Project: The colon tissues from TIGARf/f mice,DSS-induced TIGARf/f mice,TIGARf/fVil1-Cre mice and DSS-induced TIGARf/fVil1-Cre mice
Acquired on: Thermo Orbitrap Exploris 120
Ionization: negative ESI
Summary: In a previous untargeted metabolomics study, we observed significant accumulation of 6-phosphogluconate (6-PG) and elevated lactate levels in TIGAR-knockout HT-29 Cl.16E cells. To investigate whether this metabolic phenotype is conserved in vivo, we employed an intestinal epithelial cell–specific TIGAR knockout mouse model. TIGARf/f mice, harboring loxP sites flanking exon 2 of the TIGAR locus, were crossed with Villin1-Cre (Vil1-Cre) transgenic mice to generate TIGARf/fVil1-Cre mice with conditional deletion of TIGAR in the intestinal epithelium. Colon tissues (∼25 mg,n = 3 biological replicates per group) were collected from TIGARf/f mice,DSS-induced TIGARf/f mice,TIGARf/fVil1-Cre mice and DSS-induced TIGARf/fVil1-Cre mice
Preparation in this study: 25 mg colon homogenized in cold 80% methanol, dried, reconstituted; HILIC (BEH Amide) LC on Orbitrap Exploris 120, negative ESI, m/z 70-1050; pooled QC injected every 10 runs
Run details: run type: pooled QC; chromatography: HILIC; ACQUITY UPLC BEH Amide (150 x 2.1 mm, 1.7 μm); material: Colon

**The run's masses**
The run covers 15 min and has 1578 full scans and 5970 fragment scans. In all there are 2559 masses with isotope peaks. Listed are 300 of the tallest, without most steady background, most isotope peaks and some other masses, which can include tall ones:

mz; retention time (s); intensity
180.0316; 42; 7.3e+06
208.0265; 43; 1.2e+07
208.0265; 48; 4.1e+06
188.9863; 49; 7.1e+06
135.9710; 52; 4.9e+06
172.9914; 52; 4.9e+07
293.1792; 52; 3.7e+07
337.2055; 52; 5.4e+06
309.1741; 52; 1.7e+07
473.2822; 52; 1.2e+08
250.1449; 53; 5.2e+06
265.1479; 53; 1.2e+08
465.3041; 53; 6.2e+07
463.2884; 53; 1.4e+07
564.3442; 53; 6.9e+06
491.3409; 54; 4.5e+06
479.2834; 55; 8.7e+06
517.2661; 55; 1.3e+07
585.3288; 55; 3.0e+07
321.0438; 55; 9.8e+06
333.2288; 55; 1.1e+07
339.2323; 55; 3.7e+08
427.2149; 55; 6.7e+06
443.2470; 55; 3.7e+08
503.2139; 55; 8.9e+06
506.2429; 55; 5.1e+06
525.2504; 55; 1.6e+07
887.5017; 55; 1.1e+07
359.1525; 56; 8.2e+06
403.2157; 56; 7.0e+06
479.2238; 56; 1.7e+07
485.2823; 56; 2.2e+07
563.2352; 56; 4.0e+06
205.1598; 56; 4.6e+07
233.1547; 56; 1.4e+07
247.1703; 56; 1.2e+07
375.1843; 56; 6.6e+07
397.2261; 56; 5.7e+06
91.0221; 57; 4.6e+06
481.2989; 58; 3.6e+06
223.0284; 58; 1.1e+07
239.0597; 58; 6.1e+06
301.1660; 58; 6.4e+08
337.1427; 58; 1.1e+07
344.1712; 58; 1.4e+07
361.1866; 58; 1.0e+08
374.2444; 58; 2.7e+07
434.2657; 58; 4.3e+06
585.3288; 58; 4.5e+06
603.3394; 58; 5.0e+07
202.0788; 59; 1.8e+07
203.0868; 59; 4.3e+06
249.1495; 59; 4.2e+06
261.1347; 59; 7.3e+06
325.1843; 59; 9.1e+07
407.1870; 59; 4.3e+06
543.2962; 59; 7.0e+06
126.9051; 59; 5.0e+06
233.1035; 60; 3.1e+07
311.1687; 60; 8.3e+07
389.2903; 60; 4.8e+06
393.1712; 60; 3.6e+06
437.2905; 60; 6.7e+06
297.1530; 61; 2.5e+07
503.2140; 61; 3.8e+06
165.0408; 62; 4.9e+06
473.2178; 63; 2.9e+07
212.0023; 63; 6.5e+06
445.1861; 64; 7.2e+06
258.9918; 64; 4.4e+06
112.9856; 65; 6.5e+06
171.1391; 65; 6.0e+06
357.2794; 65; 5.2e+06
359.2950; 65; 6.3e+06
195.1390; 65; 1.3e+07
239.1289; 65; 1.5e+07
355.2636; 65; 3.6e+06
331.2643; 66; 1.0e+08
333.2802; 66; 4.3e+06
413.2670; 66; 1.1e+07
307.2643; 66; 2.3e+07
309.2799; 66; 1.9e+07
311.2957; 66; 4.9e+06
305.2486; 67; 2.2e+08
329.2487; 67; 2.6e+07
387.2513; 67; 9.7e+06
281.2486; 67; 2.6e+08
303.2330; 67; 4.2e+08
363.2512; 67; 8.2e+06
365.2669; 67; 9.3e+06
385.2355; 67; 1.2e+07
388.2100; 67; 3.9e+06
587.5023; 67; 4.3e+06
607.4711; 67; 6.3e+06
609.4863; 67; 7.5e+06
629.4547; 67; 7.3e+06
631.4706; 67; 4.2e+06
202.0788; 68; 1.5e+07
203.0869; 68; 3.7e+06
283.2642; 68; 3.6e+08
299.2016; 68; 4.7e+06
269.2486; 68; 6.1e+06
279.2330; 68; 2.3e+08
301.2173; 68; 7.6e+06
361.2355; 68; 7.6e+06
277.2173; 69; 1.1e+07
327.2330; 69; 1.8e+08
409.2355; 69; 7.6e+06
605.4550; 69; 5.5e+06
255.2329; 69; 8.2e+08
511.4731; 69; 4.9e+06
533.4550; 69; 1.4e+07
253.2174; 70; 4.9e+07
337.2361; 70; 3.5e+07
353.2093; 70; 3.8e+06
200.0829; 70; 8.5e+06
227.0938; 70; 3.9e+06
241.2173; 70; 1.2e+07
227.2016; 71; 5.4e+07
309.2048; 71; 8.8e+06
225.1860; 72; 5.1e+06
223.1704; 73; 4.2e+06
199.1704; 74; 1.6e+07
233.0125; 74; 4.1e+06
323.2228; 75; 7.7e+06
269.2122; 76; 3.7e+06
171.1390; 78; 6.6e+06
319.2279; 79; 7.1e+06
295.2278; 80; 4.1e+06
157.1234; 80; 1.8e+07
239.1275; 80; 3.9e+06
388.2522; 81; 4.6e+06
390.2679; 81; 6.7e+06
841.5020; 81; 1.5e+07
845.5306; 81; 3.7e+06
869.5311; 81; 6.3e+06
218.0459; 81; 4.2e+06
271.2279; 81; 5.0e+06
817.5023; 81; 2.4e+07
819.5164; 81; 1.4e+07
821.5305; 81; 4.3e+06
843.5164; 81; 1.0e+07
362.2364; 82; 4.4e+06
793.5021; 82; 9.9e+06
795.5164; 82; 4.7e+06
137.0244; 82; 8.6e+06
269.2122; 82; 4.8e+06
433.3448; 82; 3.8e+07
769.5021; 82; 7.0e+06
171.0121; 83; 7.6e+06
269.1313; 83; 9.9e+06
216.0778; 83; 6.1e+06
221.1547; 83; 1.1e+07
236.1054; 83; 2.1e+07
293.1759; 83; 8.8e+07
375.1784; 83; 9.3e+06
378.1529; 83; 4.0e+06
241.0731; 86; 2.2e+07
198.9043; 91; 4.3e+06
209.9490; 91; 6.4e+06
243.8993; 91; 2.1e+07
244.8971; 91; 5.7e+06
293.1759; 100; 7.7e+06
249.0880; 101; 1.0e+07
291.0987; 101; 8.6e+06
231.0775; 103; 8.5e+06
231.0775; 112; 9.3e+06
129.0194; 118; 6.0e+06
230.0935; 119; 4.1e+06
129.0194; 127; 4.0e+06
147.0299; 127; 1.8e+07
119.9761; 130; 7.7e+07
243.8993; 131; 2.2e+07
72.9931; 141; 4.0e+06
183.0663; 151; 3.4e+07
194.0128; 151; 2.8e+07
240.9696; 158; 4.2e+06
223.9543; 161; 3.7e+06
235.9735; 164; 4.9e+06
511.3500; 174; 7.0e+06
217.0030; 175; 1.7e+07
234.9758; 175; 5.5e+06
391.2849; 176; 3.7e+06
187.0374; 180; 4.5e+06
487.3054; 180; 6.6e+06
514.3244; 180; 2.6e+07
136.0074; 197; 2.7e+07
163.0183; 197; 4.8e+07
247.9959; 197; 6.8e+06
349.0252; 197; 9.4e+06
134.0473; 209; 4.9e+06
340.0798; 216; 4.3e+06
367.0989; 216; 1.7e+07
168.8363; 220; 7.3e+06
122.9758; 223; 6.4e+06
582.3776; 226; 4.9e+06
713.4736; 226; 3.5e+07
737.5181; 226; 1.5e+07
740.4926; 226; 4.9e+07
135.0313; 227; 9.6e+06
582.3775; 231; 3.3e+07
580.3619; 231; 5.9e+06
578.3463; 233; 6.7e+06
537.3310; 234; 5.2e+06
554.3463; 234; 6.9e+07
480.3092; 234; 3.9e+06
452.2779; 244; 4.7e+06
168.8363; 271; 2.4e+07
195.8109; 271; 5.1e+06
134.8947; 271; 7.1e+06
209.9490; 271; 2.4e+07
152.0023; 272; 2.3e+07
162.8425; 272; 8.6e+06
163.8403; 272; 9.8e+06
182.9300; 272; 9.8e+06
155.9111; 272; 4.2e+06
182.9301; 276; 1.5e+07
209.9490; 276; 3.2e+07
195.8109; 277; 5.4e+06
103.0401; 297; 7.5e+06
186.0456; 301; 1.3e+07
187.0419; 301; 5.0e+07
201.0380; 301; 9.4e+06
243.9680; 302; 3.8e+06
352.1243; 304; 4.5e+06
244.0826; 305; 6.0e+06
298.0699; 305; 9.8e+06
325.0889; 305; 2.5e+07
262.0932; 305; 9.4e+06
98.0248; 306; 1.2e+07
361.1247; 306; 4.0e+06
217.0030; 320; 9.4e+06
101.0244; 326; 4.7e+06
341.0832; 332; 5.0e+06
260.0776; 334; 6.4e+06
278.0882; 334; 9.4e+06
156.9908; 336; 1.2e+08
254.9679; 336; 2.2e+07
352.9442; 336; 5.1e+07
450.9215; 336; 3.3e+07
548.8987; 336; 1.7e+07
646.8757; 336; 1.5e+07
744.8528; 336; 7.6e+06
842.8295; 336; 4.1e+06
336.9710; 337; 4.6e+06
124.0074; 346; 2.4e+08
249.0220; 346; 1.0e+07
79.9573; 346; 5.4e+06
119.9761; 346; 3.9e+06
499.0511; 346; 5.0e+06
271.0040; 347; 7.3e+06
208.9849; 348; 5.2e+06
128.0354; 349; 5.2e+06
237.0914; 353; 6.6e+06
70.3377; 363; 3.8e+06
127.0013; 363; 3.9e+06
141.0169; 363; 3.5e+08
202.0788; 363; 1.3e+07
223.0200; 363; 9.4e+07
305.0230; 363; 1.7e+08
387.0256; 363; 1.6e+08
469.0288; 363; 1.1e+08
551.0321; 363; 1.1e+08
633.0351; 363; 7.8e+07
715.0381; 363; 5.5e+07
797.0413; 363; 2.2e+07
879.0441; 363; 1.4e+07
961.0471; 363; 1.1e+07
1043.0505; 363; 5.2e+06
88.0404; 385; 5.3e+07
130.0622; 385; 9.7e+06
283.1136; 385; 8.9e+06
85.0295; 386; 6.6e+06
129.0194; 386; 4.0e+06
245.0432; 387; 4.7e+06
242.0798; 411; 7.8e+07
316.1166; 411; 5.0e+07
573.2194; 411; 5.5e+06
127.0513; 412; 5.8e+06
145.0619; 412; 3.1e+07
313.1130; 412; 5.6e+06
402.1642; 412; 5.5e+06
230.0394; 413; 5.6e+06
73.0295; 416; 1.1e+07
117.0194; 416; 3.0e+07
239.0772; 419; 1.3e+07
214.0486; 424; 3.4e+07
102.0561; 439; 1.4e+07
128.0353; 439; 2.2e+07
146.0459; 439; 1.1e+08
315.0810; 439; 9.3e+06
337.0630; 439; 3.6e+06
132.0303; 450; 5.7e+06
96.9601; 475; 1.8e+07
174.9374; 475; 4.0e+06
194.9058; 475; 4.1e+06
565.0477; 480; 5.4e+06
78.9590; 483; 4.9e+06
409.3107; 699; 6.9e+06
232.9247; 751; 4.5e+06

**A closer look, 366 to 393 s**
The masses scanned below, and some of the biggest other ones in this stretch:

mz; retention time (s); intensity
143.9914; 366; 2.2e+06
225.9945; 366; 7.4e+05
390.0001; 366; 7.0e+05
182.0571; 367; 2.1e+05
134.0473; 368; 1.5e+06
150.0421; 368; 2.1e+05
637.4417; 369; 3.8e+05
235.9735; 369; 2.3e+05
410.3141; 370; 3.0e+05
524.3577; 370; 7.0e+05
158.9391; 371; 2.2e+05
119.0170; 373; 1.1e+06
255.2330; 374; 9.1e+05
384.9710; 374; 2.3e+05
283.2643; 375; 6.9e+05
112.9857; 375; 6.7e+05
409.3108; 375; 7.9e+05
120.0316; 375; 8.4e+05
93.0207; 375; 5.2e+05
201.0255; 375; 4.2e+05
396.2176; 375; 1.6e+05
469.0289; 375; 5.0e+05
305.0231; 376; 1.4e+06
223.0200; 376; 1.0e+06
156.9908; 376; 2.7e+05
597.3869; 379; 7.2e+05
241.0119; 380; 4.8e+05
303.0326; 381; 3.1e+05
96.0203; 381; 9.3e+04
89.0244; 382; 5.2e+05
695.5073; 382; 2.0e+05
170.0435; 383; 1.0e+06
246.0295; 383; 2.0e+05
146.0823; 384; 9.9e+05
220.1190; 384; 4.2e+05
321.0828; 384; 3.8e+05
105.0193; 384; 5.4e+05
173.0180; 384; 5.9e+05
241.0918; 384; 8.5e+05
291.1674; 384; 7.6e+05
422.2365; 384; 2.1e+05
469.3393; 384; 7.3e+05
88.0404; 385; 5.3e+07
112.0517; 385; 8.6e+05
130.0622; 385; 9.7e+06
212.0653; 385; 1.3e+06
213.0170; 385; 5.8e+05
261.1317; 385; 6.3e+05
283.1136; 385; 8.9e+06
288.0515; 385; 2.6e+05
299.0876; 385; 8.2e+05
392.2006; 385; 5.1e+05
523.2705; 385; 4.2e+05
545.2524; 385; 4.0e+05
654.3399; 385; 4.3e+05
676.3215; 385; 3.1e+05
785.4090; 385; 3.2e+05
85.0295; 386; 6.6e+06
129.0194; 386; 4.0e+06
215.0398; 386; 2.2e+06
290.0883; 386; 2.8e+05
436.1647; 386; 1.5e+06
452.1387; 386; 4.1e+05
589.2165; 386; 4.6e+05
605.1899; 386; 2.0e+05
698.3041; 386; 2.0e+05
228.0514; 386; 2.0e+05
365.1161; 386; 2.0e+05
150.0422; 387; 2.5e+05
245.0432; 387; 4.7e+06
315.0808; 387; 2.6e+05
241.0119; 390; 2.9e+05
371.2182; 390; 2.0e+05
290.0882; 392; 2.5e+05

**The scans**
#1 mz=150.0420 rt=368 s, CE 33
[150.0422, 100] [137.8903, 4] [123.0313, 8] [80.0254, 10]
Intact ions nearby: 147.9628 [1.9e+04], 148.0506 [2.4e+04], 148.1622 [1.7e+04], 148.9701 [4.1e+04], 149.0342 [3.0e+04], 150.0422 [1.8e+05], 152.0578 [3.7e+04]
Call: Likely formula C5H5N5O ([M-H]-, ion C5H4N5O-).
Peak formulas, by exact mass:
  150.0422 precursor
  123.0313 C4H3N4O-
  80.0254 C3H2N3-
Chance of each structure for C5H5N5O [M-H]-:
  8-Oxo-adenine, Nc1ncnc2nc(O)[nH]c12, p=0.30
  guanine, Nc1nc(O)c2[nH]cnc2n1, p=0.06
  none of these, p=0.64

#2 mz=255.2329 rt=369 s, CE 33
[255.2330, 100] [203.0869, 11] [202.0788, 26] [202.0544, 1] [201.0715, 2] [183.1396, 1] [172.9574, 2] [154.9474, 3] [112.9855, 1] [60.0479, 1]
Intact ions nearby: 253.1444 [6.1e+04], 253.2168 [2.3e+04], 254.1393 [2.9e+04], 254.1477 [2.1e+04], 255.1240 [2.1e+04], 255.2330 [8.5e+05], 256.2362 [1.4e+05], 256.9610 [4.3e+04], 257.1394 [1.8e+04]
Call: Likely formula C16H32O2 ([M-H]-, ion C16H31O2-).

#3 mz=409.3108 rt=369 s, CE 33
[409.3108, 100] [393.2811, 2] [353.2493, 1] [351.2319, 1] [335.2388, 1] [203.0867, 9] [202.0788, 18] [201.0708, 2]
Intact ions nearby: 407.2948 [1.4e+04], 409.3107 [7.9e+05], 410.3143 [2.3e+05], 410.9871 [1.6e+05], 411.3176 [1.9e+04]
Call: Likely formula C28H42O2 ([M-H]-, ion C28H41O2-).

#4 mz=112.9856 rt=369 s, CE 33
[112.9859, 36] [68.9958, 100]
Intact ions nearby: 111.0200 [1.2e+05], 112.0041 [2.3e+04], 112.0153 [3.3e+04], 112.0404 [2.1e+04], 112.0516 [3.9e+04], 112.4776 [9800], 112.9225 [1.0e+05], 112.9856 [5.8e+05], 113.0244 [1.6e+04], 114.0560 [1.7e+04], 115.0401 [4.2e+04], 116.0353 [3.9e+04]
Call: [M-H]- of C2HF3O2; a weak lead is Trifluoroacetic acid, O=C(O)C(F)(F)F or something close to it. Class: Carboxylic acids and derivatives.
Peak formulas, by exact mass:
  112.9859 precursor
  68.9958 CF3-
Chance of each structure for C2HF3O2 [M-H]-:
  Trifluoroacetic acid, O=C(O)C(F)(F)F, p=0.49
  none of these, p=0.51

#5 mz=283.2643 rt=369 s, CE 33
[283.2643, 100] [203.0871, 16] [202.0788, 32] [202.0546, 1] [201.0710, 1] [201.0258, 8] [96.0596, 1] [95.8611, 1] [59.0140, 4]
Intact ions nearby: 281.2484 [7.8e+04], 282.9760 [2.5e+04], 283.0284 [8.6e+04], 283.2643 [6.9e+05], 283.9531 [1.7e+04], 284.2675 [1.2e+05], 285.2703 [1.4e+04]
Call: Likely formula C18H36O2 ([M-H]-, ion C18H35O2-).

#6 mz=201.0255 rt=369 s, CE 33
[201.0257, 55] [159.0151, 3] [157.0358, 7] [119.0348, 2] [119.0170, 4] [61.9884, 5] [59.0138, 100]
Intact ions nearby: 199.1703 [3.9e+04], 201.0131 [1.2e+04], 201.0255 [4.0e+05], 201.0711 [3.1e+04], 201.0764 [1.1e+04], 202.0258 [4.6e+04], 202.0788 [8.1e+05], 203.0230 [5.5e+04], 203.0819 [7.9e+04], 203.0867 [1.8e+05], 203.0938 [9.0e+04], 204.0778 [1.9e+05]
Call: Candidate ion formulas, none certain: C5H13O4S2-, score 0.23. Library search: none.

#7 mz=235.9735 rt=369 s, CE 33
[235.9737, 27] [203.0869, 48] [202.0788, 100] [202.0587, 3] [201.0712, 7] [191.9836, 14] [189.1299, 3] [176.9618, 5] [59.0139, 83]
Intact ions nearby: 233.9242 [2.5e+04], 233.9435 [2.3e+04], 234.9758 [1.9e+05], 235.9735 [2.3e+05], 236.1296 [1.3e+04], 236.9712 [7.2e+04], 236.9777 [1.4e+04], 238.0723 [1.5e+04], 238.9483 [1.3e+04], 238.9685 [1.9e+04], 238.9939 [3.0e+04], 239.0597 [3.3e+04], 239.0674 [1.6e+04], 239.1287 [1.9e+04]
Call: Neutral losses: CO2 to 191.9836. No formula scored well. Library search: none.

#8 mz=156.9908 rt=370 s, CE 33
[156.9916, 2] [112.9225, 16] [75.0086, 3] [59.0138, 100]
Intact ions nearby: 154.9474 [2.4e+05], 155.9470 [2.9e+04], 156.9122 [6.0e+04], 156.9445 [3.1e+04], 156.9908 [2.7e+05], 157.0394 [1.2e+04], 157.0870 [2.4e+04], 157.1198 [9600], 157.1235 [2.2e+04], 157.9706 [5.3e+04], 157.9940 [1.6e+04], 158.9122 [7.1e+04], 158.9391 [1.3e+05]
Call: Neutral losses: H3PO4 to 59.0138. Low-mass fragments fit 59.0138 C2H3O2-. No formula scored well. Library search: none.

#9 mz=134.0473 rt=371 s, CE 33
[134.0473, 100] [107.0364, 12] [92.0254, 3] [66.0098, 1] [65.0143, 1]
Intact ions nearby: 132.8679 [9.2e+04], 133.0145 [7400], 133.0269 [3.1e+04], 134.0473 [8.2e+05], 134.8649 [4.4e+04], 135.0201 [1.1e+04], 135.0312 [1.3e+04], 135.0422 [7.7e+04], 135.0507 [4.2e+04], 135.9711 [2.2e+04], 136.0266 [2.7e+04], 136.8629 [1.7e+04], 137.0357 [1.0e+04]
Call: Likely Adenine, Nc1nc[nH]c2ncnc1-2 or a close isomer (C5H5N5, [M-H]-).
Peak formulas, by exact mass:
  134.0473 precursor
  107.0364 C4H3N4-
  92.0254 C4H2N3-
  65.0143 C3HN2-
Chance of each structure for C5H5N5 [M-H]-:
  Adenine, Nc1nc[nH]c2ncnc1-2, p=0.47
  none of these, p=0.53

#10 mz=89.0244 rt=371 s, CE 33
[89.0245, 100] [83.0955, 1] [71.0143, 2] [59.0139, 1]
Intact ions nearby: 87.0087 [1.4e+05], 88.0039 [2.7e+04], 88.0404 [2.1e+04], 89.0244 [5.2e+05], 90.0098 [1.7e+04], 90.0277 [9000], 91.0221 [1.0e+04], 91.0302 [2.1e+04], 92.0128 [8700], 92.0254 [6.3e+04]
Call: Likely formula C3H6O3 ([M-H]-, ion C3H5O3-).
Peak formulas, by exact mass:
  89.0245 precursor
  71.0143 C3H3O2-
  59.0139 C2H3O2-
Chance of each structure for C3H6O3 [M-H]-:
  2-(hydroxymethyl)oxiran-2-ol, OCC1(O)CO1, p=0.28
  Glyceraldehyde, O=CC(O)CO, p=0.13
  3-(hydroxymethyl)oxiran-2-ol, OCC1OC1O, p=0.13
  none of these, p=0.46

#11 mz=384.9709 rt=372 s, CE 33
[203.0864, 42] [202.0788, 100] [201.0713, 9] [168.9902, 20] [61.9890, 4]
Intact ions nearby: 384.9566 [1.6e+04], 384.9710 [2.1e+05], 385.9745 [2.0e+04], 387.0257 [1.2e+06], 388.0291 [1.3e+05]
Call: Candidate ion formulas, none certain: C16H11Cl2O5S-, score 0.18. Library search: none.

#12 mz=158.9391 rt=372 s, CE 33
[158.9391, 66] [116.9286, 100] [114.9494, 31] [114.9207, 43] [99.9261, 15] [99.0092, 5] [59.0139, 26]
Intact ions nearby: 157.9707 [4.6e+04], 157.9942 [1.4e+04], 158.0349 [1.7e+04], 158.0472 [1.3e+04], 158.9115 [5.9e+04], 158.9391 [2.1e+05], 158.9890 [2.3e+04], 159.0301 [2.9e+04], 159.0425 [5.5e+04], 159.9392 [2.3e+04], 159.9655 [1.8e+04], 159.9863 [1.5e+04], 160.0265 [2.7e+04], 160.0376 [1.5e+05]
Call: Reads as inorganic or metal-containing ion.

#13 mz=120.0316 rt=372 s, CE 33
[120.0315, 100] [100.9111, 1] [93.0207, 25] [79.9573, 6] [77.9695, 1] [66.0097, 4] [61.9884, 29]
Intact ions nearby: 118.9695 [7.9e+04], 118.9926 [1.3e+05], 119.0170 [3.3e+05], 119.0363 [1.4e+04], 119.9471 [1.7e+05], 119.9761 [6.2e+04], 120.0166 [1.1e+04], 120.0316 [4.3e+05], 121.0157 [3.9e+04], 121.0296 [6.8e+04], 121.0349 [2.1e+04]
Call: The ion is C4H2N5-.

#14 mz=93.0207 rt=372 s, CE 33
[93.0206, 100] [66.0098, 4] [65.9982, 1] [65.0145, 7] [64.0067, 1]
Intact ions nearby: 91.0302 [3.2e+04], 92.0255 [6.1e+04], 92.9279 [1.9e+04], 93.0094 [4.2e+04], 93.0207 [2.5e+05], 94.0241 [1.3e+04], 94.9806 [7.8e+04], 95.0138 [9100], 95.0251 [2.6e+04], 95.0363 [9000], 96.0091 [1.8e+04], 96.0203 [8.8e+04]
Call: Likely formula C3H2N4 ([M-H]-, ion C3HN4-).

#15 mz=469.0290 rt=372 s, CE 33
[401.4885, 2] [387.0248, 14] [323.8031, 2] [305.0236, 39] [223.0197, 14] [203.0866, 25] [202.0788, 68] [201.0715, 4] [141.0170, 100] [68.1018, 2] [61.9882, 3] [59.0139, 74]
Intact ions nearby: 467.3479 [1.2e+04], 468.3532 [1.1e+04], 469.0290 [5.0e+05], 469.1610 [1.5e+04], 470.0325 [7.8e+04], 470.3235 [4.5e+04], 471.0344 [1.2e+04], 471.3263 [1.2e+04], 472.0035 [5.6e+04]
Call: Likely salt cluster ion: C12H18O12Na5-. This scan alone may not settle the call.

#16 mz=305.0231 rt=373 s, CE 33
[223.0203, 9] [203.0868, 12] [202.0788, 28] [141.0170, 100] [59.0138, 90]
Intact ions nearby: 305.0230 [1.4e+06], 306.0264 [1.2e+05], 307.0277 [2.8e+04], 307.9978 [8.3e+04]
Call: Likely salt cluster ion: C8H12O8Na3-.

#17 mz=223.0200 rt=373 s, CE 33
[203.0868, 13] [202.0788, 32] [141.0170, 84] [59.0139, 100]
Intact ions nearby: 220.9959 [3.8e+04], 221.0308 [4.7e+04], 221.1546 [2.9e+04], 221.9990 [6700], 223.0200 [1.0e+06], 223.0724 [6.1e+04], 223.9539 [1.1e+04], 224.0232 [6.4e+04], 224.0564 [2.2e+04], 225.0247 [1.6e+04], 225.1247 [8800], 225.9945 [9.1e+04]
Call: Likely salt cluster ion: C6H9O6Na2-.

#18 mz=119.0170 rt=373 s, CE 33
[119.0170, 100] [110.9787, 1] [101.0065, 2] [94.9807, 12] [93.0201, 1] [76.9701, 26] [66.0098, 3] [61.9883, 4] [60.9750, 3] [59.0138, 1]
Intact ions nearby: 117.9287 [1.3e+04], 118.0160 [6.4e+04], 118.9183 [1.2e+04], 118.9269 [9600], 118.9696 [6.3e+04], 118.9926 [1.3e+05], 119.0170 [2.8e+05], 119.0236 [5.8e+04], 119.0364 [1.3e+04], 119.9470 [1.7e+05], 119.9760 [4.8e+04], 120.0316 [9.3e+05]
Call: Reads as inorganic or metal-containing ion. This scan alone may not settle the call. The spectrum may be mixed.

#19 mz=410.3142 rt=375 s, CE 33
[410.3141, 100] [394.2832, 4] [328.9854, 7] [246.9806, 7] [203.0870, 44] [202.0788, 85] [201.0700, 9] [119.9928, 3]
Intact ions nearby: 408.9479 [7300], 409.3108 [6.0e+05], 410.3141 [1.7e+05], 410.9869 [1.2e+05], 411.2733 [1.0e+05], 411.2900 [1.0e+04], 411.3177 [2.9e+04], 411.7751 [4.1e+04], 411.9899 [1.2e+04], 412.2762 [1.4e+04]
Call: Best ion formula, uncertain: C28H41O2-. What was isolated is the M+1 isotope of that ion.

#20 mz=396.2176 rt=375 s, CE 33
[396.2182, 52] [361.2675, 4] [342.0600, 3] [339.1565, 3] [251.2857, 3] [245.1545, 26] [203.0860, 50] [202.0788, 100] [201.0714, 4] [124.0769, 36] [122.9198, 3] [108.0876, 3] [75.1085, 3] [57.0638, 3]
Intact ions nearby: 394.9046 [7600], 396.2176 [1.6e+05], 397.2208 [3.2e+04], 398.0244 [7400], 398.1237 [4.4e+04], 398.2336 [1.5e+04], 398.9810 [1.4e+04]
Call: Candidate ion formulas, none certain: C24H30NO4-, score 0.89. Top candidate: [M-H]- of C24H31NO4. Assuming C24H30NO4-: assigned ions: 245.1545 C16H21O2-, 124.0769 C7H10NO-. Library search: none.

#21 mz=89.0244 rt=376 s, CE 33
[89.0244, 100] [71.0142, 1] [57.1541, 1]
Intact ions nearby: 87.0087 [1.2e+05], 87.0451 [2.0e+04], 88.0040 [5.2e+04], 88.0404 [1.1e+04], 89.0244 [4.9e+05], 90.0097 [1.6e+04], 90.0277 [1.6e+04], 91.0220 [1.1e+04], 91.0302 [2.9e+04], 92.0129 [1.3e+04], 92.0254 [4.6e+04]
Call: Likely formula C3H6O3 ([M-H]-, ion C3H5O3-). This scan alone may not settle the call.
Peak formulas, by exact mass:
  89.0244 precursor
  71.0142 C3H3O2-
Chance of each structure for C3H6O3 [M-H]-:
  2-(hydroxymethyl)oxiran-2-ol, OCC1(O)CO1, p=0.25
  Glyceraldehyde, O=CC(O)CO, p=0.12
  3-(hydroxymethyl)oxiran-2-ol, OCC1OC1O, p=0.12
  none of these, p=0.51

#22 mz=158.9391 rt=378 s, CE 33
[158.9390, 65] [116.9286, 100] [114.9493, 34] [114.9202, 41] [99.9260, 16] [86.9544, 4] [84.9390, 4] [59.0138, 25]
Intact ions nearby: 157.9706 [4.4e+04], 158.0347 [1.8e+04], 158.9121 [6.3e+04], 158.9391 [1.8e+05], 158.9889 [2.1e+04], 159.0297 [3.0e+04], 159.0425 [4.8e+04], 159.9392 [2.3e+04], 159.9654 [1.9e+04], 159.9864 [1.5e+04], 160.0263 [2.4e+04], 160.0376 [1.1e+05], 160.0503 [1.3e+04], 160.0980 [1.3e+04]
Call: Reads as inorganic or metal-containing ion. The spectrum may be mixed.

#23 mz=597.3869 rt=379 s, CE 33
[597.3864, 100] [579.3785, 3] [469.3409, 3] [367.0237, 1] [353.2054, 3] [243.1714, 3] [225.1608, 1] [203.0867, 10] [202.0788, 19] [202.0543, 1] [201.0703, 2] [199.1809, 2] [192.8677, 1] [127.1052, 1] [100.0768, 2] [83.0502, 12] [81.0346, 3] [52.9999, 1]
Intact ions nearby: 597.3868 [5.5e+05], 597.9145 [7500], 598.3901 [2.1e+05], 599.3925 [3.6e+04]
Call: Low-mass fragments fit 100.0768 C5H10NO-, 83.0502 C5H7O-, 81.0346 C5H5O-. Candidate ion formulas, none certain: C28H58N2O9P-, score 0.17. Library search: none.

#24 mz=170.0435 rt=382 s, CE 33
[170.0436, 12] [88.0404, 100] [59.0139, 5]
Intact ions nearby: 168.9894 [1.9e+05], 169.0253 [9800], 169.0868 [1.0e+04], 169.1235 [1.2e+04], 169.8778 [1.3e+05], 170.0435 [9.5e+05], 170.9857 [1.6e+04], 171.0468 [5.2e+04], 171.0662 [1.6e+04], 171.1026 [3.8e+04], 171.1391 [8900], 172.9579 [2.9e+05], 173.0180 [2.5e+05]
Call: Likely 3-aminoisobutanoic acid, CC(CN)C(=O)O (C4H9NO2, [M-H+HCOONa]-). This ion alone may not settle the call.
Peak formulas, by exact mass:
  170.0436 precursor
  88.0404 C3H6NO2-
  59.0139 C2H3O2- acetate or sugar cross-ring ion

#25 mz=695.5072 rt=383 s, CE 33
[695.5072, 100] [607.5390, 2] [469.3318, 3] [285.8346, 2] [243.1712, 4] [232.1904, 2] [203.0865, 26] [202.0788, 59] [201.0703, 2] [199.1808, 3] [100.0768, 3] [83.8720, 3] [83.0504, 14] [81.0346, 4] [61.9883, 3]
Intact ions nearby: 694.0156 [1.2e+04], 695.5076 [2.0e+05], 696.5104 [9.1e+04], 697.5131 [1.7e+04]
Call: Low-mass fragments fit 83.0504 C5H7O-, 81.0346 C5H5O-. No formula scored well. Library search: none.

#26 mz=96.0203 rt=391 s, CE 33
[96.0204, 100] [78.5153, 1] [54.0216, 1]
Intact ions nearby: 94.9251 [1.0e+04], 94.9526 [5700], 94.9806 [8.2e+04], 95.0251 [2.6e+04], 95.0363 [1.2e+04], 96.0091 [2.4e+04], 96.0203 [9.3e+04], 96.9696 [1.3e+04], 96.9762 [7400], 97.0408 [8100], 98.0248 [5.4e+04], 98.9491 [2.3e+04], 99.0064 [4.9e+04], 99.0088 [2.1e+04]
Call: Best ion formula, uncertain: C3H2N3O-. This scan alone may not settle the call.

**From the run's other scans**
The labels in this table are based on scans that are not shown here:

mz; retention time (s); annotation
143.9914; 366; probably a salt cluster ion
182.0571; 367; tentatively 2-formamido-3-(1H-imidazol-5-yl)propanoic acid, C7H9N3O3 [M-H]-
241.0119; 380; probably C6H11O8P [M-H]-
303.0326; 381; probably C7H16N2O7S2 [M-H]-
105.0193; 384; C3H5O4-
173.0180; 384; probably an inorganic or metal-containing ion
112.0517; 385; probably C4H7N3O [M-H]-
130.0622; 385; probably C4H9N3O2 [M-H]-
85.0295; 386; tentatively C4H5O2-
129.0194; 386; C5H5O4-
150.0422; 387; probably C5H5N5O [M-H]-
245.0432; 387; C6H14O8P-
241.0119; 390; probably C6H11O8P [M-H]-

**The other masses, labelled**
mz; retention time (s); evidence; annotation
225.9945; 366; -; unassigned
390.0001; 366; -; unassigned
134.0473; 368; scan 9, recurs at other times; likely Adenine or an isomer, C5H5N5 [M-H]- (perhaps background, or a peak's tail)
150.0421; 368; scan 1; probably C5H5N5O [M-H]-
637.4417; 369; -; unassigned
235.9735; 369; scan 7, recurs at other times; unassigned (perhaps background, or a peak's tail)
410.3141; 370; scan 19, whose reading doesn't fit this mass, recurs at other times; unassigned (perhaps background, or a peak's tail)
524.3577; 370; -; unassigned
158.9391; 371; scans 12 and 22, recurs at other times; probably an inorganic or metal-containing ion (perhaps background, or a peak's tail)
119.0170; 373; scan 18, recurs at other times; probably an inorganic or metal-containing ion (perhaps background, or a peak's tail)
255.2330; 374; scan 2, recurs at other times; probably C16H32O2 [M-H]- (perhaps background, or a peak's tail)
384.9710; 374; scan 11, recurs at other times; unassigned (perhaps background, or a peak's tail)
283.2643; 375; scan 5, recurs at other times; probably C18H36O2 [M-H]- (perhaps background, or a peak's tail)
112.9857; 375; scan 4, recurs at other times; tentatively Trifluoroacetic acid or an isomer, C2HF3O2 [M-H]-, usually a lab contaminant (perhaps background, or a peak's tail)
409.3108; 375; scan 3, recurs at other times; probably C28H42O2 [M-H]- (perhaps background, or a peak's tail)
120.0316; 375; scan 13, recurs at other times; probably C4H2N5- (perhaps background, or a peak's tail)
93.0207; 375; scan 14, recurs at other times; probably C3H2N4 [M-H]- (perhaps background, or a peak's tail)
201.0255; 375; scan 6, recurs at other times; unassigned (perhaps background, or a peak's tail)
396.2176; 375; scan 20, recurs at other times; unassigned (perhaps background, or a peak's tail)
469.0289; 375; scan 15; probably a salt cluster ion
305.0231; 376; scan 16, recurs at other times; probably a salt cluster ion (perhaps background, or a peak's tail)
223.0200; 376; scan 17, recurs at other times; probably a salt cluster ion (perhaps background, or a peak's tail)
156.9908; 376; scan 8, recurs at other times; unassigned (perhaps background, or a peak's tail)
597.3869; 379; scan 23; unassigned
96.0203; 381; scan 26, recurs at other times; tentatively C3H2N3O- (perhaps background, or a peak's tail)
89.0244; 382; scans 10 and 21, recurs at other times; probably C3H6O3 [M-H]- (perhaps background, or a peak's tail)
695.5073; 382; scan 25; unassigned
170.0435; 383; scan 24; likely 3-aminoisobutanoic acid, C4H9NO2 [M-H+HCOONa]-
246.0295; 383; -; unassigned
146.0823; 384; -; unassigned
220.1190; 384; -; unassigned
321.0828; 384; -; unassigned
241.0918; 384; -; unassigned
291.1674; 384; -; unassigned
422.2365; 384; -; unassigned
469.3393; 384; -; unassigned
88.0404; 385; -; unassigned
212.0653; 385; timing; probably [M-H+CH3COONa]- of the molecule that gives 130.0622 (C4H9N3O2)
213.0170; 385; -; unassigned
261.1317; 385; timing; probably [2M-H]- of the molecule that gives 130.0622 (C4H9N3O2)
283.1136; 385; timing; probably [2M+Na-2H]- of the molecule that gives 130.0622 (C4H9N3O2)
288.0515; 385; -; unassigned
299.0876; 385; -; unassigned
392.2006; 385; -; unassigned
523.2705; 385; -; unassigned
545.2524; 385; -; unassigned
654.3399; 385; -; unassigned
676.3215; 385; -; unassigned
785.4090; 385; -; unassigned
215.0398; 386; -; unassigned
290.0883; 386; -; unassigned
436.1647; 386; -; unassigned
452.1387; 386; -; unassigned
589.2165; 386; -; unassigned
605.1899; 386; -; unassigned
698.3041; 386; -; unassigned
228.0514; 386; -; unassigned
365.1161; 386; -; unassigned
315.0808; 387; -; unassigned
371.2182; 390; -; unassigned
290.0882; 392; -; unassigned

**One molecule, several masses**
- At 385 s, 4 masses probably come from one molecule, C4H9N3O2: 130.0622 [M-H]-, 212.0653 [M-H+CH3COONa]-, 261.1317 [2M-H]- and 283.1136 [2M+Na-2H]-.